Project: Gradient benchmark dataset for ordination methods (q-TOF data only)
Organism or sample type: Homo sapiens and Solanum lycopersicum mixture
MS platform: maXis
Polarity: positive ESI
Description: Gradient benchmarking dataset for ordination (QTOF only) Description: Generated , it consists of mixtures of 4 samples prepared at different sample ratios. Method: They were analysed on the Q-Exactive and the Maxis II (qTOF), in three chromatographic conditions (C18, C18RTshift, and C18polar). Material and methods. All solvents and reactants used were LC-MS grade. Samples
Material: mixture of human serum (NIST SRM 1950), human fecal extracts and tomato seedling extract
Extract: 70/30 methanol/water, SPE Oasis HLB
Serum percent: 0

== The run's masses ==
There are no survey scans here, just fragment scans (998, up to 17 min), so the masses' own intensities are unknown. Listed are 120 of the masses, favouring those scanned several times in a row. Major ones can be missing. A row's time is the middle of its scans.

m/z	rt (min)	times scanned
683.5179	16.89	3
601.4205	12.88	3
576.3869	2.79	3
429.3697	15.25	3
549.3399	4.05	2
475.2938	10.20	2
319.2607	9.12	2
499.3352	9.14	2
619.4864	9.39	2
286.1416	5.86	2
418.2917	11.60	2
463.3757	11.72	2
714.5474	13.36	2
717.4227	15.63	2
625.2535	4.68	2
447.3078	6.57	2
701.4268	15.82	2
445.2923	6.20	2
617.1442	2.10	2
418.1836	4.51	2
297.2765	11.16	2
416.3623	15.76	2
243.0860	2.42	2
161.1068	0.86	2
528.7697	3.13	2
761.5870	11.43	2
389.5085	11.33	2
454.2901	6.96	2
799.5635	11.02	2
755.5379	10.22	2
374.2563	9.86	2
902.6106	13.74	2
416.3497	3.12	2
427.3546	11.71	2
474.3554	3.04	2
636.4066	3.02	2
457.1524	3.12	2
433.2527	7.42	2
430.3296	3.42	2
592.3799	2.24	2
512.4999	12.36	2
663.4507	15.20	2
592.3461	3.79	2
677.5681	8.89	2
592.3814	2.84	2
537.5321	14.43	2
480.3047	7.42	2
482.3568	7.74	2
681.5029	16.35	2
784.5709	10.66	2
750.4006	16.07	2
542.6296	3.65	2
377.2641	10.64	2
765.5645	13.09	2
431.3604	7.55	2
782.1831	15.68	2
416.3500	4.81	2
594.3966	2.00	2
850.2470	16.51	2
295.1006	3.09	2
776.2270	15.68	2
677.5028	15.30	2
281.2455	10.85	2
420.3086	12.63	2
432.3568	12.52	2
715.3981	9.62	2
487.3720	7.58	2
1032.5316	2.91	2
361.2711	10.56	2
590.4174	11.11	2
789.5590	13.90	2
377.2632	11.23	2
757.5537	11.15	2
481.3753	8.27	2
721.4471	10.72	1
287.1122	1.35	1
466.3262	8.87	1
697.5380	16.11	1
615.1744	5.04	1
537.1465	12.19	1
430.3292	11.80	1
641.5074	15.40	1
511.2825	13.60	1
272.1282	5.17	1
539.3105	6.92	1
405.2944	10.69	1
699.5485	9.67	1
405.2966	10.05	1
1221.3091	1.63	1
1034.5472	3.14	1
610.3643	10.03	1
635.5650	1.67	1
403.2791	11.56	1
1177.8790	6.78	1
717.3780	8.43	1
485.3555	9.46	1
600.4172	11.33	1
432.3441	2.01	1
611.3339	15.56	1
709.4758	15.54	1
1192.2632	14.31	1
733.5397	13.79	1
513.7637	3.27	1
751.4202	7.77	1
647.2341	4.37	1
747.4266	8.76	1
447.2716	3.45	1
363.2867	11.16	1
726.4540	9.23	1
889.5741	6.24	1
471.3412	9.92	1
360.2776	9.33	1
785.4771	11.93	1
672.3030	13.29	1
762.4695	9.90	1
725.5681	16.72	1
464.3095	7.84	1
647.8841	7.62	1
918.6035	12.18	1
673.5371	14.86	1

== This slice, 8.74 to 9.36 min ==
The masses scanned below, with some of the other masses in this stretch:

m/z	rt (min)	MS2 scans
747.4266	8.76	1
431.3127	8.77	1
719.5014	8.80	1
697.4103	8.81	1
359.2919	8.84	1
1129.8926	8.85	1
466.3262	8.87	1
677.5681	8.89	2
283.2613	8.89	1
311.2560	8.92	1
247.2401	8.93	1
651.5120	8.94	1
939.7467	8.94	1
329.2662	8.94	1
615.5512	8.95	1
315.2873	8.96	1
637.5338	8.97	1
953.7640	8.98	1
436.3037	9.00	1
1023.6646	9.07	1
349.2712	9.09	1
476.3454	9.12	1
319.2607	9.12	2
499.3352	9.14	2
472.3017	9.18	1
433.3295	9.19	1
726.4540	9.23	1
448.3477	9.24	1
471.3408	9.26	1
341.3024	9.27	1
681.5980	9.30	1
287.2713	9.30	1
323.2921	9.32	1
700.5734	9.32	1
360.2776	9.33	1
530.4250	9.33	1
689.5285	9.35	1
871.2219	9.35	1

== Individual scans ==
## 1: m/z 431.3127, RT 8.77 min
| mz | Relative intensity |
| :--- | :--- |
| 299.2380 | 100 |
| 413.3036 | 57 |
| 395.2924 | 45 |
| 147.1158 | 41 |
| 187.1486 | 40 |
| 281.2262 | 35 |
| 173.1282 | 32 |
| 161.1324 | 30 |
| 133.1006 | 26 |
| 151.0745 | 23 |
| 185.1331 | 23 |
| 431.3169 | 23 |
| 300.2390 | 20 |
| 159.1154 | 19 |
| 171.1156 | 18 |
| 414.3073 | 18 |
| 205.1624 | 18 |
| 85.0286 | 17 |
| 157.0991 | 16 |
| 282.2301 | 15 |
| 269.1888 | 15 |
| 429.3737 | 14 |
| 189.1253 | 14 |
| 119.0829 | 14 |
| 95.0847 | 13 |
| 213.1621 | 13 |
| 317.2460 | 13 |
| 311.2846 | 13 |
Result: The ion is C27H43O4+.
Assigned peaks: 85.0286 = C4H5O2+; 95.0847 = C7H11+; 133.1006 = C10H13+; 147.1158 = C11H15+; 151.0745 = C9H11O2+; 161.1324 = C12H17+; 171.1156 = C13H15+; 185.1331 = C14H17+; 187.1486 = C14H19+; 269.1888 = C19H25O+; 281.2262 = C21H29+; 317.2460 = C21H33O2+; 395.2924 = C27H39O2+ (2 H2O lost); 413.3036 = C27H41O3+ (H2O lost); 431.3169 = C27H43O4+ precursor

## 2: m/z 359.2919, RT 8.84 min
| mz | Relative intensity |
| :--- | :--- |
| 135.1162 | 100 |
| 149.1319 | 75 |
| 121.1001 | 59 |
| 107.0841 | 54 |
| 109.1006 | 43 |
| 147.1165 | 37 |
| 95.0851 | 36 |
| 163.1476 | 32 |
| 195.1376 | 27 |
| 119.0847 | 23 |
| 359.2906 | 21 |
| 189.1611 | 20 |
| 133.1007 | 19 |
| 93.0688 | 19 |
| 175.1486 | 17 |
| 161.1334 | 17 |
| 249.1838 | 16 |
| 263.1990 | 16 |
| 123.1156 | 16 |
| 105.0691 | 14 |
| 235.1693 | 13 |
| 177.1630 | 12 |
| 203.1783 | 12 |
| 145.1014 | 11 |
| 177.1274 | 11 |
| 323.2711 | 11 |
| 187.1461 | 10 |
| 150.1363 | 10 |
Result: [M+H-H2O]+ of C24H40O3; a weak lead is Lithocholic acid, CC(CCC(=O)O)C1CCC2C3CCC4CC(O)CCC4(C)C3CCC12C or something close to it. Class: Steroids and steroid derivatives.
Ranked candidates for C24H40O3 [M+H-H2O]+: Lithocholic acid, CC(CCC(=O)O)C1CCC2C3CCC4CC(O)CCC4(C)C3CCC12C (0.48); CC(CCC(=O)O)C1CCC2C3CCC4CCCC(O)C4(C)C3CCC12C (0.04); CC(CCC1CCC2C3CCC4CC(O)CCC4(C)C3CCC12C)C(=O)O (0.03); not listed (0.45)
Assigned peaks: 93.0688 = C7H9+; 95.0851 = C7H11+; 105.0691 = C8H9+; 109.1006 = C8H13+; 119.0847 = C9H11+; 121.1001 = C9H13+; 133.1007 = C10H13+; 135.1162 = C10H15+; 145.1014 = C11H13+; 147.1165 = C11H15+; 149.1319 = C11H17+; 163.1476 = C12H19+; 175.1486 = C13H19+; 177.1274 = C12H17O+; 177.1630 = C13H21+; 195.1376 = C12H19O2+; 203.1783 = C15H23+; 235.1693 = C15H23O2+; 249.1838 = C16H25O2+; 263.1990 = C17H27O2+ (C7H12 lost); 359.2906 = C24H39O2+ precursor

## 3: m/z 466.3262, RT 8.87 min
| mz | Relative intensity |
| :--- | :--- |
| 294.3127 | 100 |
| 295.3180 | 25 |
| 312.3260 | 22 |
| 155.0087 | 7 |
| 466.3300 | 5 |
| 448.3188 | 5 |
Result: Ion formula probably C23H49NO6P+. This spectrum alone may not be enough to confirm it.

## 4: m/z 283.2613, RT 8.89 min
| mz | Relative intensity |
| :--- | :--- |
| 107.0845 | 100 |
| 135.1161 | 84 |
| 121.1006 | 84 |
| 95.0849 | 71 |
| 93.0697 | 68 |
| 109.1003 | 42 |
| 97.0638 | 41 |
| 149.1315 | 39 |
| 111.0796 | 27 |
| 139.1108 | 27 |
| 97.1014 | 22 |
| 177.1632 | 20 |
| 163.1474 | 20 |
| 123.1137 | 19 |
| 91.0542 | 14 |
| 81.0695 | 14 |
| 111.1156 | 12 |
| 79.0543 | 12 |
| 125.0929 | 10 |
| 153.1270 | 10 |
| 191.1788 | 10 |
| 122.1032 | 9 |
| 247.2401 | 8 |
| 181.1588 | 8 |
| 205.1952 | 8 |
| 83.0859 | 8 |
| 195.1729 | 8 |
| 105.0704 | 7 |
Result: C18H35O2+; most likely C18H34O2 as [M+H]+. No structure assigned.
Assigned peaks: 79.0543 = C6H7+; 81.0695 = C6H9+; 83.0859 = C6H11+; 91.0542 = C7H7+; 93.0697 = C7H9+; 95.0849 = C7H11+; 97.0638 = C6H9O+; 97.1014 = C7H13+; 105.0704 = C8H9+; 107.0845 = C8H11+; 109.1003 = C8H13+; 111.0796 = C7H11O+; 121.1006 = C9H13+; 135.1161 = C10H15+; 139.1108 = C9H15O+; 149.1315 = C11H17+; 153.1270 = C10H17O+; 181.1588 = C12H21O+; 205.1952 = C15H25+

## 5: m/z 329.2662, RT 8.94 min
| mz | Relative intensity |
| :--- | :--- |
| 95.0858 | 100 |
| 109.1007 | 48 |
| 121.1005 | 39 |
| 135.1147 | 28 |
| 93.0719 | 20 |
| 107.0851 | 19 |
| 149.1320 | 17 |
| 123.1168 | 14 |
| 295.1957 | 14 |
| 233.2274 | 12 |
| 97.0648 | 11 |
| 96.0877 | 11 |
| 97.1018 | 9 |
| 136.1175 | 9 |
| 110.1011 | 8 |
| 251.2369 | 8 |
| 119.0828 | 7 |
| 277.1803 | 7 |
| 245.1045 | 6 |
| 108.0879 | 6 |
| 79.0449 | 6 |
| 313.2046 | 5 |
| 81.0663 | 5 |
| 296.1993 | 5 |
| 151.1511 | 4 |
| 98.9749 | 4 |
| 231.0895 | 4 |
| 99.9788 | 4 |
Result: [M+H]+ of C19H36O4; a weak lead is 1,2-dihydroxyheptadec-16-en-4-yl acetate, C=CCCCCCCCCCCCC(CC(O)CO)OC(C)=O or something close to it.
Assigned peaks: 95.0858 = C7H11+; 97.0648 = C6H9O+; 97.1018 = C7H13+; 107.0851 = C8H11+; 109.1007 = C8H13+; 121.1005 = C9H13+; 123.1168 = C9H15+; 149.1320 = C11H17+; 251.2369 = C17H31O+ (C2H6O3 lost)

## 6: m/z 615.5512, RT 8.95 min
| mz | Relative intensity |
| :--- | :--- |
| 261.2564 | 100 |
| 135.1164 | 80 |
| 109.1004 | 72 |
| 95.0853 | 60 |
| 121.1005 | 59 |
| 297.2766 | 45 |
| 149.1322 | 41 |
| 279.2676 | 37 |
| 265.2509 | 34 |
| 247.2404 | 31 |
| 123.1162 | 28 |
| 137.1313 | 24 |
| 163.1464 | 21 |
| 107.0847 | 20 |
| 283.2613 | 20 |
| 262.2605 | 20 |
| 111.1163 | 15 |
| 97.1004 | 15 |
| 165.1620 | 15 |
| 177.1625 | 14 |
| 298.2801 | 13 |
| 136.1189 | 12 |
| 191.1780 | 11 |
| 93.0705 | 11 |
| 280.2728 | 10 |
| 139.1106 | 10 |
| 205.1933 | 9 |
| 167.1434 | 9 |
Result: By mass alone: 167.1434 C11H19O+, 149.1322 C11H17+, 135.1164 C10H15+, 123.1162 C9H15+, 121.1005 C9H13+, 111.1163 C8H15+, 109.1004 C8H13+, 107.0847 C8H11+, 97.1004 C7H13+, 95.0853 C7H11+.

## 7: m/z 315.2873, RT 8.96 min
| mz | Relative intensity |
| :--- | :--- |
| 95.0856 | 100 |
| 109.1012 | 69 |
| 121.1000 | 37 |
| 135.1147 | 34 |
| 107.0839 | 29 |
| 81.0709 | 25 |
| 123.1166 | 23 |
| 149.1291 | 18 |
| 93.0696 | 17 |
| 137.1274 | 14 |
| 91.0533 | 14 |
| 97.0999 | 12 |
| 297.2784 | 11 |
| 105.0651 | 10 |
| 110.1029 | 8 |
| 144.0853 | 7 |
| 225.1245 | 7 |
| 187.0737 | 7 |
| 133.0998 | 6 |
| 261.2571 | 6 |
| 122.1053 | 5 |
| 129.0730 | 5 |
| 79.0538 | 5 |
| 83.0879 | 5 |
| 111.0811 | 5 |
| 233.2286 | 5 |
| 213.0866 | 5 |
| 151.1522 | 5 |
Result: Neutral losses: H2O to 297.2784. By mass alone: 109.1012 C8H13+, 105.0651 C3H9N2O2+, 95.0856 C7H11+, 93.0696 C7H9+, 91.0533 C7H7+, 79.0538 C6H7+.

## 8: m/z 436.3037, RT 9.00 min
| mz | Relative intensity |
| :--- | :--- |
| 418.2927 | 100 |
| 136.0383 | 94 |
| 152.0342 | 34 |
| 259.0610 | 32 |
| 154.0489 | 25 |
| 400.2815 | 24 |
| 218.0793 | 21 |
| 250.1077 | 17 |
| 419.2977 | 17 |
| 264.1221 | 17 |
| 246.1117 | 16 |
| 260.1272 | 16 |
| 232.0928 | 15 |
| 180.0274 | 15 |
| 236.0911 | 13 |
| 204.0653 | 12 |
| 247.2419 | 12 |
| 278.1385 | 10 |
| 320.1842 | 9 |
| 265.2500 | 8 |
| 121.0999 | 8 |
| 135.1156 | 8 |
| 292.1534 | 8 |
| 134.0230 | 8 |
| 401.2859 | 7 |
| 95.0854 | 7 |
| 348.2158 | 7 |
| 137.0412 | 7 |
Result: Ion formula probably C25H42NO5+. Another ion of the same compound would help confirm this.
Assigned peaks: 95.0854 = C7H11+; 134.0230 = C7H4NO2+; 136.0383 = C7H6NO2+; 152.0342 = C7H6NO3+; 154.0489 = C7H8NO3+; 204.0653 = C11H10NO3+; 236.0911 = C12H14NO4+; 247.2419 = C18H31+; 250.1077 = C13H16NO4+; 264.1221 = C14H18NO4+; 278.1385 = C15H20NO4+; 292.1534 = C16H22NO4+; 320.1842 = C18H26NO4+; 348.2158 = C20H30NO4+ (C5H12O lost); 418.2927 = C25H40NO4+ (H2O lost)

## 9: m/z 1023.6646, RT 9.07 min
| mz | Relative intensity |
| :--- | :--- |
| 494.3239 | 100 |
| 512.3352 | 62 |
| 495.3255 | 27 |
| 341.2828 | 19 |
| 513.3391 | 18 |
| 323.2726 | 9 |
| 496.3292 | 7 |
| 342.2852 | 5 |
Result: Ion formula probably C62H91N2O10+. Class: Steroids and steroid derivatives.
Assigned peaks: 323.2726 = C24H35+; 341.2828 = C24H37O+; 494.3239 = C31H44NO4+; 512.3352 = C31H46NO5+

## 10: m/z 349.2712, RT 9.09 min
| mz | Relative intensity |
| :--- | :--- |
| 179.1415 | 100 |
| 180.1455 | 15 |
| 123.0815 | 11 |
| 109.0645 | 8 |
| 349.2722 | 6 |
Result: Ion formula probably C22H37O3+. This spectrum alone may not be enough to confirm it.

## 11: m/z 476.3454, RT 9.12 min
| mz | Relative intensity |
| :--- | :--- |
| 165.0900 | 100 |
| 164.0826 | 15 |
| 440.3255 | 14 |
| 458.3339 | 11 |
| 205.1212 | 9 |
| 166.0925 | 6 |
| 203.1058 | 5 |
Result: Ranked ion formulas (unconfirmed): C27H46N3O4+, score 0.71. The first would be C27H45N3O4 as [M+H]+. Under C27H46N3O4+: assigned ions: 440.3255 C27H42N3O2+, 205.1212 C13H17O2+, 203.1058 C13H15O2+, 165.0900 C10H13O2+. Neutral losses: 2 H2O to 440.3255.

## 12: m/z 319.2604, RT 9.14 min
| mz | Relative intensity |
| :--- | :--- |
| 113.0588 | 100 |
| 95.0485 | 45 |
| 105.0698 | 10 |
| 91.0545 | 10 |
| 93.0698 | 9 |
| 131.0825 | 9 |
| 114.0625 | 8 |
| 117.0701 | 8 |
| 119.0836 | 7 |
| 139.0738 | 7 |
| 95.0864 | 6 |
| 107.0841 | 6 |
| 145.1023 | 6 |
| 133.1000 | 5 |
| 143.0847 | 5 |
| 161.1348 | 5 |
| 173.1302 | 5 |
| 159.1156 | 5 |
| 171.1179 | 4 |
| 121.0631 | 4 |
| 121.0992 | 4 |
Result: The ion is C21H35O2+. This scan alone may not settle the call.
Assigned peaks: 91.0545 = C7H7+; 93.0698 = C7H9+; 95.0485 = C6H7O+; 95.0864 = C7H11+; 105.0698 = C8H9+; 113.0588 = C6H9O2+; 117.0701 = C9H9+; 133.1000 = C10H13+; 143.0847 = C11H11+; 159.1156 = C12H15+

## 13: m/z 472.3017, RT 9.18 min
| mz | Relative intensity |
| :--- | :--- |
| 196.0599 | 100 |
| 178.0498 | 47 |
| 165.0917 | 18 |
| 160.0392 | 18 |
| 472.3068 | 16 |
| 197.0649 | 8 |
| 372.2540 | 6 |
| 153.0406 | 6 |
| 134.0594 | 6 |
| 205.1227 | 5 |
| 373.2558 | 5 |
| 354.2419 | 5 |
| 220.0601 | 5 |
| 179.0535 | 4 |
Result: Ion formula probably C28H42NO5+. This scan alone may not settle the call.
Assigned peaks: 134.0594 = C8H8NO+; 160.0392 = C9H6NO2+; 165.0917 = C10H13O2+; 178.0498 = C9H8NO3+; 196.0599 = C9H10NO4+; 205.1227 = C13H17O2+; 220.0601 = C11H10NO4+; 354.2419 = C23H32NO2+; 372.2540 = C23H34NO3+; 472.3068 = C28H42NO5+ precursor

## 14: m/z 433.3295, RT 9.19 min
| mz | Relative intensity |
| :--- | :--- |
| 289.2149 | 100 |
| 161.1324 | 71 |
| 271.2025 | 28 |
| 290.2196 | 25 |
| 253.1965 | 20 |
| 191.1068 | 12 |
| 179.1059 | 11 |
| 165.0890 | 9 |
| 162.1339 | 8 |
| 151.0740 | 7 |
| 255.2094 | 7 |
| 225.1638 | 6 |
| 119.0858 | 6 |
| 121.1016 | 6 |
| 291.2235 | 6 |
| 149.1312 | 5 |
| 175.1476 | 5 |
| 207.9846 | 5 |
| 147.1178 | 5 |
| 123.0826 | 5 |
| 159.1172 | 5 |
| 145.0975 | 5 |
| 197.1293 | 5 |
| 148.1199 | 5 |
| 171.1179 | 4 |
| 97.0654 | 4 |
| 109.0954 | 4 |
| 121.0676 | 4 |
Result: Likely Chlorogenin, CC1CCC2(OC1)OC1CC3C4CC(O)C5CC(O)CCC5(C)C4CCC3(C)C1C2C or a close isomer (C27H44O4, [M+H]+). Class: Prenol lipids.
Assigned peaks: 97.0654 = C6H9O+; 119.0858 = C9H11+; 121.1016 = C9H13+; 159.1172 = C12H15+; 161.1324 = C12H17+; 175.1476 = C13H19+; 179.1059 = C11H15O2+; 191.1068 = C12H15O2+; 225.1638 = C17H21+; 255.2094 = C19H27+; 289.2149 = C19H29O2+

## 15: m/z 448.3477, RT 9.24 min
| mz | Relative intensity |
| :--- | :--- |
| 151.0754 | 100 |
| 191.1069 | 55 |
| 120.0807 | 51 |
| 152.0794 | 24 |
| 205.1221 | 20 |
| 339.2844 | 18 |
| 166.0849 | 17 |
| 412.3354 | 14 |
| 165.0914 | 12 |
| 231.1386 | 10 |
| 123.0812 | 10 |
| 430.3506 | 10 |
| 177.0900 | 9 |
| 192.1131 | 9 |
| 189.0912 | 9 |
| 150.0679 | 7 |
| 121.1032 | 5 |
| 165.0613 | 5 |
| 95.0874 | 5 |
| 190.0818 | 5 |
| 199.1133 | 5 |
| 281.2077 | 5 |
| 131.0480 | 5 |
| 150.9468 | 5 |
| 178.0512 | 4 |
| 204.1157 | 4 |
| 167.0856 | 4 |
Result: By mass alone: 165.0914 C10H13O2+, 120.0807 C8H10N+. Possible markers: 120.0807 (phenylalanine immonium).

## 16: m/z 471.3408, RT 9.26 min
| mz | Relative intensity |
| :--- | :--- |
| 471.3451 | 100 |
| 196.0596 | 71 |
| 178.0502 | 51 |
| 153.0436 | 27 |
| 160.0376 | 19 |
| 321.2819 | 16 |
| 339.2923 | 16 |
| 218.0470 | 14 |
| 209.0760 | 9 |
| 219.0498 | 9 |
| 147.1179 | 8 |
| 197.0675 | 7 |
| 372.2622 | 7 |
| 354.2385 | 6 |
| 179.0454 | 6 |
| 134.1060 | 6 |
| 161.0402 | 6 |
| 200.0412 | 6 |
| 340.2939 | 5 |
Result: Ion formula probably C28H48NaO4+. This scan alone may not settle the call. Some main peaks are unassigned, so the spectrum may be mixed.

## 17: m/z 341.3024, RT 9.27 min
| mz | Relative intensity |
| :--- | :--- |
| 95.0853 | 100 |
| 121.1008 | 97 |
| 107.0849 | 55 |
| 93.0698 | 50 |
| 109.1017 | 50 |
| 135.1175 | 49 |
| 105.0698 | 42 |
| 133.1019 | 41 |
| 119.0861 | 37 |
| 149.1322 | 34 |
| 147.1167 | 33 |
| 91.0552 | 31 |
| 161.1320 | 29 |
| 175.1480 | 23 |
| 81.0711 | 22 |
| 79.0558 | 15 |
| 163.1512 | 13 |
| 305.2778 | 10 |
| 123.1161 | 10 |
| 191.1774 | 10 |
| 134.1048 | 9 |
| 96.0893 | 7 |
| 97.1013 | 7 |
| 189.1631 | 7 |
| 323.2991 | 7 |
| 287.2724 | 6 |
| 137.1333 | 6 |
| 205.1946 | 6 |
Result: The ion is C21H41O3+. This scan alone may not settle the call.
Assigned peaks: 93.0698 = C7H9+; 95.0853 = C7H11+; 97.1013 = C7H13+; 105.0698 = C8H9+; 107.0849 = C8H11+; 109.1017 = C8H13+; 119.0861 = C9H11+; 121.1008 = C9H13+; 123.1161 = C9H15+; 133.1019 = C10H13+; 135.1175 = C10H15+; 147.1167 = C11H15+; 149.1322 = C11H17+; 161.1320 = C12H17+; 175.1480 = C13H19+; 287.2724 = C21H35+ (3 H2O lost)

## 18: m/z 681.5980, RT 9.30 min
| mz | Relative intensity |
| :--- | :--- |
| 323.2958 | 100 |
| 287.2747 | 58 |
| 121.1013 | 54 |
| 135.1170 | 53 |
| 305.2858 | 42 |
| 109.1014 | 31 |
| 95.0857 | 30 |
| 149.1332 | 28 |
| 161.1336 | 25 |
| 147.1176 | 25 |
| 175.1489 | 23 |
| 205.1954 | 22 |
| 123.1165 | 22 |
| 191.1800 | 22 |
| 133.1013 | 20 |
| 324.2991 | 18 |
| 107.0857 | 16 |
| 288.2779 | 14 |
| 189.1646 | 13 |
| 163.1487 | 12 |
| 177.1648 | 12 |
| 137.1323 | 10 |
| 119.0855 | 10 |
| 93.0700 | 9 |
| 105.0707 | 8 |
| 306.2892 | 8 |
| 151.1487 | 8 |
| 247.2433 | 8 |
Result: By mass alone: 137.1323 C10H17+, 135.1170 C10H15+, 133.1013 C10H13+, 123.1165 C9H15+, 121.1013 C9H13+, 119.0855 C9H11+, 109.1014 C8H13+, 107.0857 C8H11+, 95.0857 C7H11+, 93.0700 C7H9+.

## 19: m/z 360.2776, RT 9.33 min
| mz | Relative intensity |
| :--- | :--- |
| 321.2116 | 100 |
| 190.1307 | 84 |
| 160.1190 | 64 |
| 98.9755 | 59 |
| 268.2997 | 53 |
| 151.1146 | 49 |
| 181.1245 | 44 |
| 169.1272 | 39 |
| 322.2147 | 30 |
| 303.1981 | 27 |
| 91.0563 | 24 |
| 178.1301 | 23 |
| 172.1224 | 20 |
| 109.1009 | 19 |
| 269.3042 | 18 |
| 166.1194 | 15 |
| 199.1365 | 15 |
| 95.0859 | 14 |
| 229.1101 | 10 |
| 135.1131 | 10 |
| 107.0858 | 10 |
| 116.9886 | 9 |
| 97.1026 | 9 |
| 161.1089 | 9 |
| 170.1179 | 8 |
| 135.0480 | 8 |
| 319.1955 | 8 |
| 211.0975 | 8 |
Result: By mass alone: 109.1009 C8H13+, 107.0858 C8H11+, 95.0859 C7H11+.

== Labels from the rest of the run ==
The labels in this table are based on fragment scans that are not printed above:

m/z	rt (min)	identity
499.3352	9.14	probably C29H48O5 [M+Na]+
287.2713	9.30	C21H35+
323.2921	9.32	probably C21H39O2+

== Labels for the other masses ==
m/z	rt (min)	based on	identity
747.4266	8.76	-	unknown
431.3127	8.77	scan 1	C27H43O4+
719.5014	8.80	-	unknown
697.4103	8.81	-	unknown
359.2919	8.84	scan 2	tentatively Lithocholic acid or an isomer, C24H40O3 [M+H-H2O]+
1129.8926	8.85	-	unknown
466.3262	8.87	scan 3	tentatively C23H49NO6P+
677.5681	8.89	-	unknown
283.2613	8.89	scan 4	probably C18H34O2 [M+H]+
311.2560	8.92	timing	probably [M+H-H2O]+ of the molecule that gives 329.2662 (tentatively 1,2-dihydroxyheptadec-16-en-4-yl acetate or an isomer)
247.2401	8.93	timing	probably [M+H-2H2O]+ of the molecule that gives 283.2613 (C18H34O2)
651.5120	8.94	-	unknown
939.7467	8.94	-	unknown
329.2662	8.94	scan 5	tentatively 1,2-dihydroxyheptadec-16-en-4-yl acetate or an isomer, C19H36O4 [M+H]+
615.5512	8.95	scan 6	unknown
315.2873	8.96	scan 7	unknown
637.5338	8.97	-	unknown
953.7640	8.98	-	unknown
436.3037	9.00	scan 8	tentatively C25H42NO5+
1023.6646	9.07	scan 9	tentatively C62H91N2O10+
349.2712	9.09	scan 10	tentatively C22H37O3+
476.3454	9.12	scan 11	unknown
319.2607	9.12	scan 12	probably C21H35O2+
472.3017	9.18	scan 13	tentatively C28H42NO5+
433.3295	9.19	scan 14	likely Chlorogenin or an isomer, C27H44O4 [M+H]+
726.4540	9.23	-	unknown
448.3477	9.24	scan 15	unknown
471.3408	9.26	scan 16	tentatively C28H48NaO4+ (the spectrum may be mixed)
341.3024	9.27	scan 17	probably C21H41O3+
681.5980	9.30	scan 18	unknown
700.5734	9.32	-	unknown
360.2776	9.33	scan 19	unknown
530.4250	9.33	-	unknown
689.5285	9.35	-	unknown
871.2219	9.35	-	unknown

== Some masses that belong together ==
- At 8.89 min, 2 masses probably come from one molecule, C18H34O2: 283.2613 [M+H]+ and 247.2401 [M+H-2H2O]+.
- At 8.94 min, 2 masses probably come from one molecule, tentatively 1,2-dihydroxyheptadec-16-en-4-yl acetate or an isomer (C19H36O4): 329.2662 [M+H]+ and 311.2560 [M+H-H2O]+.